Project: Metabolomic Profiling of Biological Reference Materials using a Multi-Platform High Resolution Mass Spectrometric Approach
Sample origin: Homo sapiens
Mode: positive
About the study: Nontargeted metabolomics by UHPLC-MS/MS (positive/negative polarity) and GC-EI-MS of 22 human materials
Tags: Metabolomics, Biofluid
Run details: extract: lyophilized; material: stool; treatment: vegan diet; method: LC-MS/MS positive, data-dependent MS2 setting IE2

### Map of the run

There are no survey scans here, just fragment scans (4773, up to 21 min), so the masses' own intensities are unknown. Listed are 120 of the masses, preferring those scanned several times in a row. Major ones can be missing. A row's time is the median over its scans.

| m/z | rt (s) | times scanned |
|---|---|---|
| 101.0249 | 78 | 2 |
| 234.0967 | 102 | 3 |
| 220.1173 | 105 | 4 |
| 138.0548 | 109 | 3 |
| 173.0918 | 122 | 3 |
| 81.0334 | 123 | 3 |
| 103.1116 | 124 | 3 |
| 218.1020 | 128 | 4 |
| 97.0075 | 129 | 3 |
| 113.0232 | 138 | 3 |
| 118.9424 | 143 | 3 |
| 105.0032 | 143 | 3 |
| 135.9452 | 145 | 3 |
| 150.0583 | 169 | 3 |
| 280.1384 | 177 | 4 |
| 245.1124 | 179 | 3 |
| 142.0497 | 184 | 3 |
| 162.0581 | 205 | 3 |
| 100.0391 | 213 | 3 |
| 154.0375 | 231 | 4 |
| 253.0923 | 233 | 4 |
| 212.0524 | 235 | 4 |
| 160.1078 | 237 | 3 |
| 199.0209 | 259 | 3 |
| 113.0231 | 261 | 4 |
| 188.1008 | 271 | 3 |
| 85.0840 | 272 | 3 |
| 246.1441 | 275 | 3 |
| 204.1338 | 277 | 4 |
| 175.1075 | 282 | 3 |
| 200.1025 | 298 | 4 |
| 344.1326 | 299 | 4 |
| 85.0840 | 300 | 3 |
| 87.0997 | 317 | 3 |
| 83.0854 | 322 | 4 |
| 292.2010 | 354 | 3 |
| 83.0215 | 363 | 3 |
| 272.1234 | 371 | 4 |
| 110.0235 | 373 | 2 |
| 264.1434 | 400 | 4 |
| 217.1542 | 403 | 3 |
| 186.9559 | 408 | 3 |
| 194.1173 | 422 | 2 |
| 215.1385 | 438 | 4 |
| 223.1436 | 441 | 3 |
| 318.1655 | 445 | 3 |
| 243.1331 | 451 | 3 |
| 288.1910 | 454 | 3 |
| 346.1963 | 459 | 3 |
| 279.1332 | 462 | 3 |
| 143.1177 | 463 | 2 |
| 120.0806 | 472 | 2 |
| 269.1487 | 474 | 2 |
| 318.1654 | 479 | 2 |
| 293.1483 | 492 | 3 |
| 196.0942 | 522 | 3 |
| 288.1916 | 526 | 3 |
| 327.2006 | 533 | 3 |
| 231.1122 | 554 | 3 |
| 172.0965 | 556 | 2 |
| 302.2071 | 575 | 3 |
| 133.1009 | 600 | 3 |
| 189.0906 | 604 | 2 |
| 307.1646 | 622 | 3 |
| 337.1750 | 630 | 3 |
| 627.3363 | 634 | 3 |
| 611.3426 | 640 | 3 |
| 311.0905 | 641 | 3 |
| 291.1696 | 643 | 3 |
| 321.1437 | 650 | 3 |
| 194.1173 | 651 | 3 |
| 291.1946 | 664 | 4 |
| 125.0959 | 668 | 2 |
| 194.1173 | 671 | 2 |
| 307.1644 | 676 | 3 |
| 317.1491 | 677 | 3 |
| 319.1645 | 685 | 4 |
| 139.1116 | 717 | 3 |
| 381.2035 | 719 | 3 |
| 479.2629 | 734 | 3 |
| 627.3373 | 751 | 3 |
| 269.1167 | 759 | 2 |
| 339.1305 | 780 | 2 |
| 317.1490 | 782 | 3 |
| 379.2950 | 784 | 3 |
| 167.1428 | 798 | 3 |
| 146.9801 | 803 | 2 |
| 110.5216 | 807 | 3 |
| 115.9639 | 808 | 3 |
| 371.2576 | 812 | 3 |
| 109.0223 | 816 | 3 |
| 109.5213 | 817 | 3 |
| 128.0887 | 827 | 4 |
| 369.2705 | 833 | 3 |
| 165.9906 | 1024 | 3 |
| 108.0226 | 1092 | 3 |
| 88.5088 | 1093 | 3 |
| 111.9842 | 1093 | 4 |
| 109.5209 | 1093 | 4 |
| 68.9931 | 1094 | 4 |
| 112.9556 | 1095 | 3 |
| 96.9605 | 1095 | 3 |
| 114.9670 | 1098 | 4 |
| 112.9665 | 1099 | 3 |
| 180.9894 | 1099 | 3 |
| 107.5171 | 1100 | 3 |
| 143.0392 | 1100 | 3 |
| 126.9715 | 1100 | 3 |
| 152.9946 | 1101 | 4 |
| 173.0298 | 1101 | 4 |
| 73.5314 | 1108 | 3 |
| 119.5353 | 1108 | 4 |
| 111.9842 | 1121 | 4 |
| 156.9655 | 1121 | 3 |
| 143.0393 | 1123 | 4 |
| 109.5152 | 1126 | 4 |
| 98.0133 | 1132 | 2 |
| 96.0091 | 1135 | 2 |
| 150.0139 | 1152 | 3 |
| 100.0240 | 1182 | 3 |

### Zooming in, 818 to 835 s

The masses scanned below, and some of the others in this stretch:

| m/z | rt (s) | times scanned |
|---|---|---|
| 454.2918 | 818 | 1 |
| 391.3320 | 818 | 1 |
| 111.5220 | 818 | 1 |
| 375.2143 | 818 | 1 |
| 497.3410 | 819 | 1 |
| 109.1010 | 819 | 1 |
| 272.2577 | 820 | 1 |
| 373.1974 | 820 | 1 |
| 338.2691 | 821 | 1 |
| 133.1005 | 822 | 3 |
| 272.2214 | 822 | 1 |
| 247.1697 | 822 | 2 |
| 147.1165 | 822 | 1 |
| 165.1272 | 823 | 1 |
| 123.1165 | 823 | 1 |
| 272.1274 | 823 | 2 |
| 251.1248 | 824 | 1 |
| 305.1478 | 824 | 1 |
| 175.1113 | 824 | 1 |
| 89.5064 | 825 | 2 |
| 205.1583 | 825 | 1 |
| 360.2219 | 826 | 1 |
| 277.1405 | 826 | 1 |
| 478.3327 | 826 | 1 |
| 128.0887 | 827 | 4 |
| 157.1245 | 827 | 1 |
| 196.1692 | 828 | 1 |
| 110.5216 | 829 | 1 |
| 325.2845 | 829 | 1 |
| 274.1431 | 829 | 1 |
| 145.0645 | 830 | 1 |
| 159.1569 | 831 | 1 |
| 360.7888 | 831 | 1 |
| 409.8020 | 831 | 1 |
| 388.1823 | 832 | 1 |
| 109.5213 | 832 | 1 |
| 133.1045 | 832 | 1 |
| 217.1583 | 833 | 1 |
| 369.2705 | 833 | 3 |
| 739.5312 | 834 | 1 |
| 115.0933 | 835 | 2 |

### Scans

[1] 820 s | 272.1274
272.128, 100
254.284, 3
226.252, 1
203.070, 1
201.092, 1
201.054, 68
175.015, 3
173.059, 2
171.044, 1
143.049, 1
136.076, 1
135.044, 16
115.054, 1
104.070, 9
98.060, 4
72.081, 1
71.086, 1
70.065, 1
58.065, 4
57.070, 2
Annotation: C16H17NO3, seen as [M+H]+; assigned to Piperyline, O=C(C=CC=Cc1ccc2c(c1)OCO2)N1CCCC1. Likely class: Benzodioxoles.
Ranked candidates for C16H17NO3 [M+H]+:
  0.91 Piperyline, O=C(C=CC=Cc1ccc2c(c1)OCO2)N1CCCC1
  0.09 not listed
Peak assignments:
  58.065: C3H8N+
  98.060: C5H8NO+ (*C(=O)N1CCCC1)
  104.070: C4H10NO2+
  135.044: C8H7O2+
  201.054: C12H9O3+ (*C(=O)C=CC=Cc1ccc2c(c1)OCO2)
  272.128: C16H18NO3+ (precursor)

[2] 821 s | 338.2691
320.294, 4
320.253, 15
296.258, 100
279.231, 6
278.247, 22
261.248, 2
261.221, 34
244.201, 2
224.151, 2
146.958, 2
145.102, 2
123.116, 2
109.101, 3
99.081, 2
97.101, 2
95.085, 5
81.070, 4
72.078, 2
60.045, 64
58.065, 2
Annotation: Composition C20H36NO3+; not identified further.
Ranked candidates for C20H35NO3 [M+H]+:
  0.25 2-acetamidooctadeca-9,12-dienoic acid, CCCCCC=CCC=CCCCCCCC(NC(C)=O)C(=O)O
  0.12 [(2S,3R,11E)-2-acetamidohexadeca-11,15-dien-3-yl] acetate, C=CCCC=CCCCCCCCC(OC(C)=O)C(C)NC(C)=O
  0.03 CC(=O)NCCCCCC=CCC=CCCCCCCCC(=O)O (in silico)
  0.60 not listed
Peak assignments:
  60.045: C2H6NO+
  95.085: C7H11+
  261.221: C18H29O+ (C2H7NO2 lost)
  278.247: C18H32NO+ (C2H4O2 lost)
  279.231: C18H31O2+ (C2H5NO lost)
  296.258: C18H34NO2+ (C2H2O lost)

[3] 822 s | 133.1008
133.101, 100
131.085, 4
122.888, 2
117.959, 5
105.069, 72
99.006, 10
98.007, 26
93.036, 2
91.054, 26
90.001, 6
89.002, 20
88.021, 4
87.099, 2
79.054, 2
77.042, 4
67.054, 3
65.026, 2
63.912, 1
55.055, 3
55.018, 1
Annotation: Composition C10H13+; not identified further.
Peak assignments:
  55.055: C4H7+ (C6H6 lost)
  91.054: C7H7+ (C3H6 lost)
  105.069: C8H9+ (C2H4 lost)
  133.101: C10H13+ (precursor)

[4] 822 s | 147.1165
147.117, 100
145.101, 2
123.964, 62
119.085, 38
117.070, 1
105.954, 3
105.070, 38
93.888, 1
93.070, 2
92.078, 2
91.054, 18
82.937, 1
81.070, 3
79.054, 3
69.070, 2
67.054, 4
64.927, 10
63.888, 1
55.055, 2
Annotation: Best ion formula, uncertain: C11H15+.
Peak assignments:
  67.054: C5H7+ (C6H8 lost)
  79.054: C6H7+ (C5H8 lost)
  81.070: C6H9+ (C5H6 lost)
  91.054: C7H7+ (C4H8 lost)
  105.070: C8H9+ (C3H6 lost)
  119.085: C9H11+ (C2H4 lost)
  147.117: C11H15+ (precursor)

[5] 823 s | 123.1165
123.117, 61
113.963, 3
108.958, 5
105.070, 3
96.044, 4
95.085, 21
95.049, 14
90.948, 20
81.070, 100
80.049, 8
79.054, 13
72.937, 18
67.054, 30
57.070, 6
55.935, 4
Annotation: Composition C9H15+; not identified further.
Peak assignments:
  57.070: C4H9+ (C5H6 lost)
  67.054: C5H7+ (C4H8 lost)
  79.054: C6H7+ (C3H8 lost)
  81.070: C6H9+ (C3H6 lost)
  95.085: C7H11+ (C2H4 lost)
  123.117: C9H15+ (precursor)

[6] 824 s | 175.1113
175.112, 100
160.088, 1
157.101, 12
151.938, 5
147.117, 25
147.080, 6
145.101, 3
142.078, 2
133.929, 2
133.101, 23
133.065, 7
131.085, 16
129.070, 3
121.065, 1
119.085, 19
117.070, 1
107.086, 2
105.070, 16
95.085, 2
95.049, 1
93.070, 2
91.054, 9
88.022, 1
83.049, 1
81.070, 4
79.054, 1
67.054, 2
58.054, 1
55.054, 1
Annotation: Composition C12H15O+; not identified further.
Peak assignments:
  55.054: C4H7+
  67.054: C5H7+
  79.054: C6H7+ (C6H8O lost)
  81.070: C6H9+ (C6H6O lost)
  83.049: C5H7O+ (C7H8 lost)
  91.054: C7H7+ (C5H8O lost)
  93.070: C7H9+ (C5H6O lost)
  95.049: C6H7O+ (C6H8 lost)
  95.085: C7H11+ (C5H4O lost)
  105.070: C8H9+ (C4H6O lost)
  107.086: C8H11+ (C4H4O lost)
  117.070: C9H9+ (C3H6O lost)
  119.085: C9H11+ (C3H4O lost)
  121.065: C8H9O+ (C4H6 lost)
  129.070: C10H9+ (C2H6O lost)
  131.085: C10H11+ (C2H4O lost)
  133.065: C9H9O+ (C3H6 lost)
  133.101: C10H13+ (C2H2O lost)
  145.101: C11H13+ (CH2O lost)
  147.080: C10H11O+ (C2H4 lost)
  147.117: C11H15+ (CO lost)
  157.101: C12H13+ (H2O lost)
  175.112: C12H15O+ (precursor)

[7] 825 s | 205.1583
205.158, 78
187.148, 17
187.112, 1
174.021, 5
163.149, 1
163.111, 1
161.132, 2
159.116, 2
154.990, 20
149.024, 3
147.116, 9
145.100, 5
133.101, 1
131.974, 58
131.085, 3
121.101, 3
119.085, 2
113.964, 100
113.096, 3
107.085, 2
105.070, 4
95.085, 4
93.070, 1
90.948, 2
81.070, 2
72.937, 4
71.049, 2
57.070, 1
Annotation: Composition C14H21O+; not identified further. Some main peaks are unassigned, so the spectrum may be mixed.

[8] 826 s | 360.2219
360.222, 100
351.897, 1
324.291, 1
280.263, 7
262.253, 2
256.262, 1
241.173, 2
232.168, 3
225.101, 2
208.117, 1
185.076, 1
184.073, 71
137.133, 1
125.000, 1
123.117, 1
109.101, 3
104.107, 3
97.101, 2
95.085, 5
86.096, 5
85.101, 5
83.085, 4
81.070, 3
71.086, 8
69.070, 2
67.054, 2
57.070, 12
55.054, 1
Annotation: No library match. No confident formula. By mass alone: 95.085 C7H11+, 86.096 C5H12N+, 85.101 C6H13+, 83.085 C6H11+, 71.086 C5H11+, 57.070 C4H9+.

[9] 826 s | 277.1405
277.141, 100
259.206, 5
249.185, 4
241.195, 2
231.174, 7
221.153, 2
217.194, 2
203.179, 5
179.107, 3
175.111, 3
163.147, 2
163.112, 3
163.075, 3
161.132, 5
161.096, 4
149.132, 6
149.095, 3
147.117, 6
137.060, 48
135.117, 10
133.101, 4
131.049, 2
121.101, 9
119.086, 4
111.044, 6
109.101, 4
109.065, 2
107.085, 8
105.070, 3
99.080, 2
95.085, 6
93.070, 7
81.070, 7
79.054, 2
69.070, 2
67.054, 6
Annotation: C14H22NaO4+; most likely C14H22O4 as [M+Na]+. No structure assigned. This scan alone may not settle the call.
Peak assignments:
  67.054: C5H7+
  69.070: C5H9+
  79.054: C6H7+
  81.070: C6H9+
  93.070: C7H9+
  95.085: C7H11+
  99.080: C6H11O+
  105.070: C8H9+
  107.085: C8H11+
  109.065: C7H9O+
  109.101: C8H13+
  111.044: C6H7O2+
  119.086: C9H11+
  121.101: C9H13+
  131.049: C9H7O+
  133.101: C10H13+
  135.117: C10H15+
  137.060: C8H9O2+
  147.117: C11H15+
  149.095: C10H13O+
  149.132: C11H17+
  161.096: C11H13O+
  161.132: C12H17+
  163.075: C10H11O2+
  163.112: C11H15O+
  163.147: C12H19+
  175.111: C12H15O+
  179.107: C11H15O2+ (C3H7NaO2 lost)
  277.141: C14H22NaO4+ (precursor)

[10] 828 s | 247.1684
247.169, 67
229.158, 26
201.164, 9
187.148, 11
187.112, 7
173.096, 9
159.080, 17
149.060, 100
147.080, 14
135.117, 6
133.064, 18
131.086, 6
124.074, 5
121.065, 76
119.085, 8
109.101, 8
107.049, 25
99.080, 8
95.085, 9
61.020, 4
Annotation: Composition C16H23O2+; not identified further.
Peak assignments:
  95.085: C7H11+
  99.080: C6H11O+
  107.049: C7H7O+
  109.101: C8H13+
  119.085: C9H11+
  121.065: C8H9O+
  131.086: C10H11+
  133.064: C9H9O+
  135.117: C10H15+
  147.080: C10H11O+
  149.060: C9H9O2+ (C7H14 lost)
  159.080: C11H11O+ (C5H12O lost)
  173.096: C12H13O+ (C4H10O lost)
  187.112: C13H15O+ (C3H8O lost)
  187.148: C14H19+ (C2H4O2 lost)
  201.164: C15H21+ (CH2O2 lost)
  229.158: C16H21O+ (H2O lost)
  247.169: C16H23O2+ (precursor)

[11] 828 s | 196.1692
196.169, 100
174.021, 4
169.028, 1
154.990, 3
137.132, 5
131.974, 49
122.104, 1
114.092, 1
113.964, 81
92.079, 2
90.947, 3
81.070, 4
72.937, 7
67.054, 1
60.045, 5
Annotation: Best ion formula, uncertain: C12H22NO+. Some main peaks are unassigned, so the spectrum may be mixed.

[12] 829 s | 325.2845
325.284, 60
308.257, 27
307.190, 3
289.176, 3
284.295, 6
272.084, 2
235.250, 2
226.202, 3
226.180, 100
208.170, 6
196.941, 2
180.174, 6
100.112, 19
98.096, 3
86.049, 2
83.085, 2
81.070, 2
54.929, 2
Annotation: Composition C19H37N2O2+; not identified further.
Peak assignments:
  100.112: C6H14N+
  180.174: C12H22N+
  208.170: C13H22NO+
  226.180: C13H24NO2+ (C6H13N lost)
  308.257: C19H34NO2+ (NH3 lost)
  325.284: C19H37N2O2+ (precursor)

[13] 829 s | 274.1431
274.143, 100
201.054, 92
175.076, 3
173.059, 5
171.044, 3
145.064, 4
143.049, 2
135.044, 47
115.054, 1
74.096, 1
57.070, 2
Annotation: Putatively Piperlonguminine (C16H19NO3, [M+H]+): CC(C)CNC(=O)C=CC=Cc1ccc2c(c1)OCO2.
Peak assignments:
  57.070: C4H9+ (*CC(C)C)
  74.096: C4H12N+ (*NCC(C)C)
  115.054: C9H7+
  135.044: C8H7O2+
  143.049: C10H7O+
  145.064: C10H9O+
  171.044: C11H7O2+
  173.059: C11H9O2+ (*C=CC=Cc1ccc2c(c1)OCO2)
  175.076: C11H11O2+ (*C=CC=Cc1ccc2c(c1)OCO2)
  201.054: C12H9O3+ (*C(=O)C=CC=Cc1ccc2c(c1)OCO2)
  274.143: C16H20NO3+ (precursor)

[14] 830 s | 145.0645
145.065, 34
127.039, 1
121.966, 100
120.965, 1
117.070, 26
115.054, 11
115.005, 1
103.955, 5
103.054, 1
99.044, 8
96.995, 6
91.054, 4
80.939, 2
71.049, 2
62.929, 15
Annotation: Composition C10H9O+; not identified further. Some main peaks are unassigned, so the spectrum may be mixed.

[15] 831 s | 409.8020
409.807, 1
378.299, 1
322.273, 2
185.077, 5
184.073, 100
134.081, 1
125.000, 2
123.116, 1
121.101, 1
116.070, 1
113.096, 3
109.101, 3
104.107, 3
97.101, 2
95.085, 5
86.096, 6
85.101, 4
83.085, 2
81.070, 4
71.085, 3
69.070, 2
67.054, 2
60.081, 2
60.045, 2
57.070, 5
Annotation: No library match. No confident formula. By mass alone: 95.085 C7H11+, 86.096 C5H12N+.

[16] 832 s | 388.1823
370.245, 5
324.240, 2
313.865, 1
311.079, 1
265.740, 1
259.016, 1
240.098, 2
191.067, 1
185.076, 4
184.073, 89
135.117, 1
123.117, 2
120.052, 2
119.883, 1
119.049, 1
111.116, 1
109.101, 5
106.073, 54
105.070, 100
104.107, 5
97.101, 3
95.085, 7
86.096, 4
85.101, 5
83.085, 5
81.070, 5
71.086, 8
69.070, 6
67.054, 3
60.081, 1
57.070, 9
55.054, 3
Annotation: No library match. No confident formula. By mass alone: 109.101 C8H13+, 105.070 C8H9+, 95.085 C7H11+, 85.101 C6H13+, 81.070 C6H9+, 71.086 C5H11+, 69.070 C5H9+, 57.070 C4H9+.

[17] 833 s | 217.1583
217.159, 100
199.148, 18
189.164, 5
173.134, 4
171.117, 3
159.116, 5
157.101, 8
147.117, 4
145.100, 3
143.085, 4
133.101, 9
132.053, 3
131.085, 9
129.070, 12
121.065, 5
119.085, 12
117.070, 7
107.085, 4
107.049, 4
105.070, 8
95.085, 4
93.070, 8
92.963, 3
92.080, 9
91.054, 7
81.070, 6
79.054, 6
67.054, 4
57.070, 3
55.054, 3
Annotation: Composition C15H21O+; not identified further.
Peak assignments:
  55.054: C4H7+
  57.070: C4H9+
  67.054: C5H7+
  79.054: C6H7+
  81.070: C6H9+
  91.054: C7H7+
  93.070: C7H9+
  95.085: C7H11+
  105.070: C8H9+
  107.049: C7H7O+
  107.085: C8H11+
  117.070: C9H9+
  119.085: C9H11+ (C6H10O lost)
  121.065: C8H9O+ (C7H12 lost)
  129.070: C10H9+ (C5H12O lost)
  131.085: C10H11+ (C5H10O lost)
  133.101: C10H13+ (C5H8O lost)
  143.085: C11H11+ (C4H10O lost)
  145.100: C11H13+ (C4H8O lost)
  147.117: C11H15+ (C4H6O lost)
  157.101: C12H13+ (C3H8O lost)
  159.116: C12H15+ (C3H6O lost)
  171.117: C13H15+ (C2H6O lost)
  189.164: C14H21+ (CO lost)
  199.148: C15H19+ (H2O lost)
  217.159: C15H21O+ (precursor)

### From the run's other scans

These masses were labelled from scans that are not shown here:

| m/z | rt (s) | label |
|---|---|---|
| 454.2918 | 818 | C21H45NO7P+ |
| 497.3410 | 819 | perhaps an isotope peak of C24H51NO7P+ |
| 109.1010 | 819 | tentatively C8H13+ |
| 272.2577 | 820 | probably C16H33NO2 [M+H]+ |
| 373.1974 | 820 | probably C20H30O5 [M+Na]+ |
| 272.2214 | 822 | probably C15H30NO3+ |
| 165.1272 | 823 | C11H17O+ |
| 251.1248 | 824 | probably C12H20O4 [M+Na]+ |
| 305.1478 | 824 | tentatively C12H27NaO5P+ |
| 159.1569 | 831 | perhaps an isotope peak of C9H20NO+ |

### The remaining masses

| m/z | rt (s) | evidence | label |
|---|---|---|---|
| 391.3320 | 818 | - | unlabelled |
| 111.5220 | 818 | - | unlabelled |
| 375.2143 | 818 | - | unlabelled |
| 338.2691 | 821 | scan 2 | C20H36NO3+ |
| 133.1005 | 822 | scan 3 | C10H13+ |
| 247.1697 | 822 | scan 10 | C16H23O2+ |
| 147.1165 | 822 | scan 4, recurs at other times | tentatively C11H15+ (perhaps background, or a peak's tail) |
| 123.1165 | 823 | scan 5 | C9H15+ |
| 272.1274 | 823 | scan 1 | Piperyline, C16H17NO3 [M+H]+ |
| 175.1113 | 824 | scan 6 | C12H15O+ |
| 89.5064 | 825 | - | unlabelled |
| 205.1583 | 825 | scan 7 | probably C14H21O+ (the spectrum may be mixed) |
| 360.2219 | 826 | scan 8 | unlabelled |
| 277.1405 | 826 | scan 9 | probably C14H22O4 [M+Na]+ |
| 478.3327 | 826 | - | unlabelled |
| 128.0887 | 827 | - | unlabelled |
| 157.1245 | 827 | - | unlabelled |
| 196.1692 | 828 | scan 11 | tentatively C12H22NO+ (the spectrum may be mixed) |
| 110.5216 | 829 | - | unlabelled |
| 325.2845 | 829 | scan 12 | C19H37N2O2+ |
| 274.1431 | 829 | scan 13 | putatively Piperlonguminine, C16H19NO3 [M+H]+ |
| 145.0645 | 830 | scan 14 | probably C10H9O+ (the spectrum may be mixed) |
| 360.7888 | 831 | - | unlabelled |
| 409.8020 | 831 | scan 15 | unlabelled |
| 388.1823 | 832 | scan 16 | unlabelled |
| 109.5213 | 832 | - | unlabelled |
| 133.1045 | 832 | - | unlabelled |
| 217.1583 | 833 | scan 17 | C15H21O+ |
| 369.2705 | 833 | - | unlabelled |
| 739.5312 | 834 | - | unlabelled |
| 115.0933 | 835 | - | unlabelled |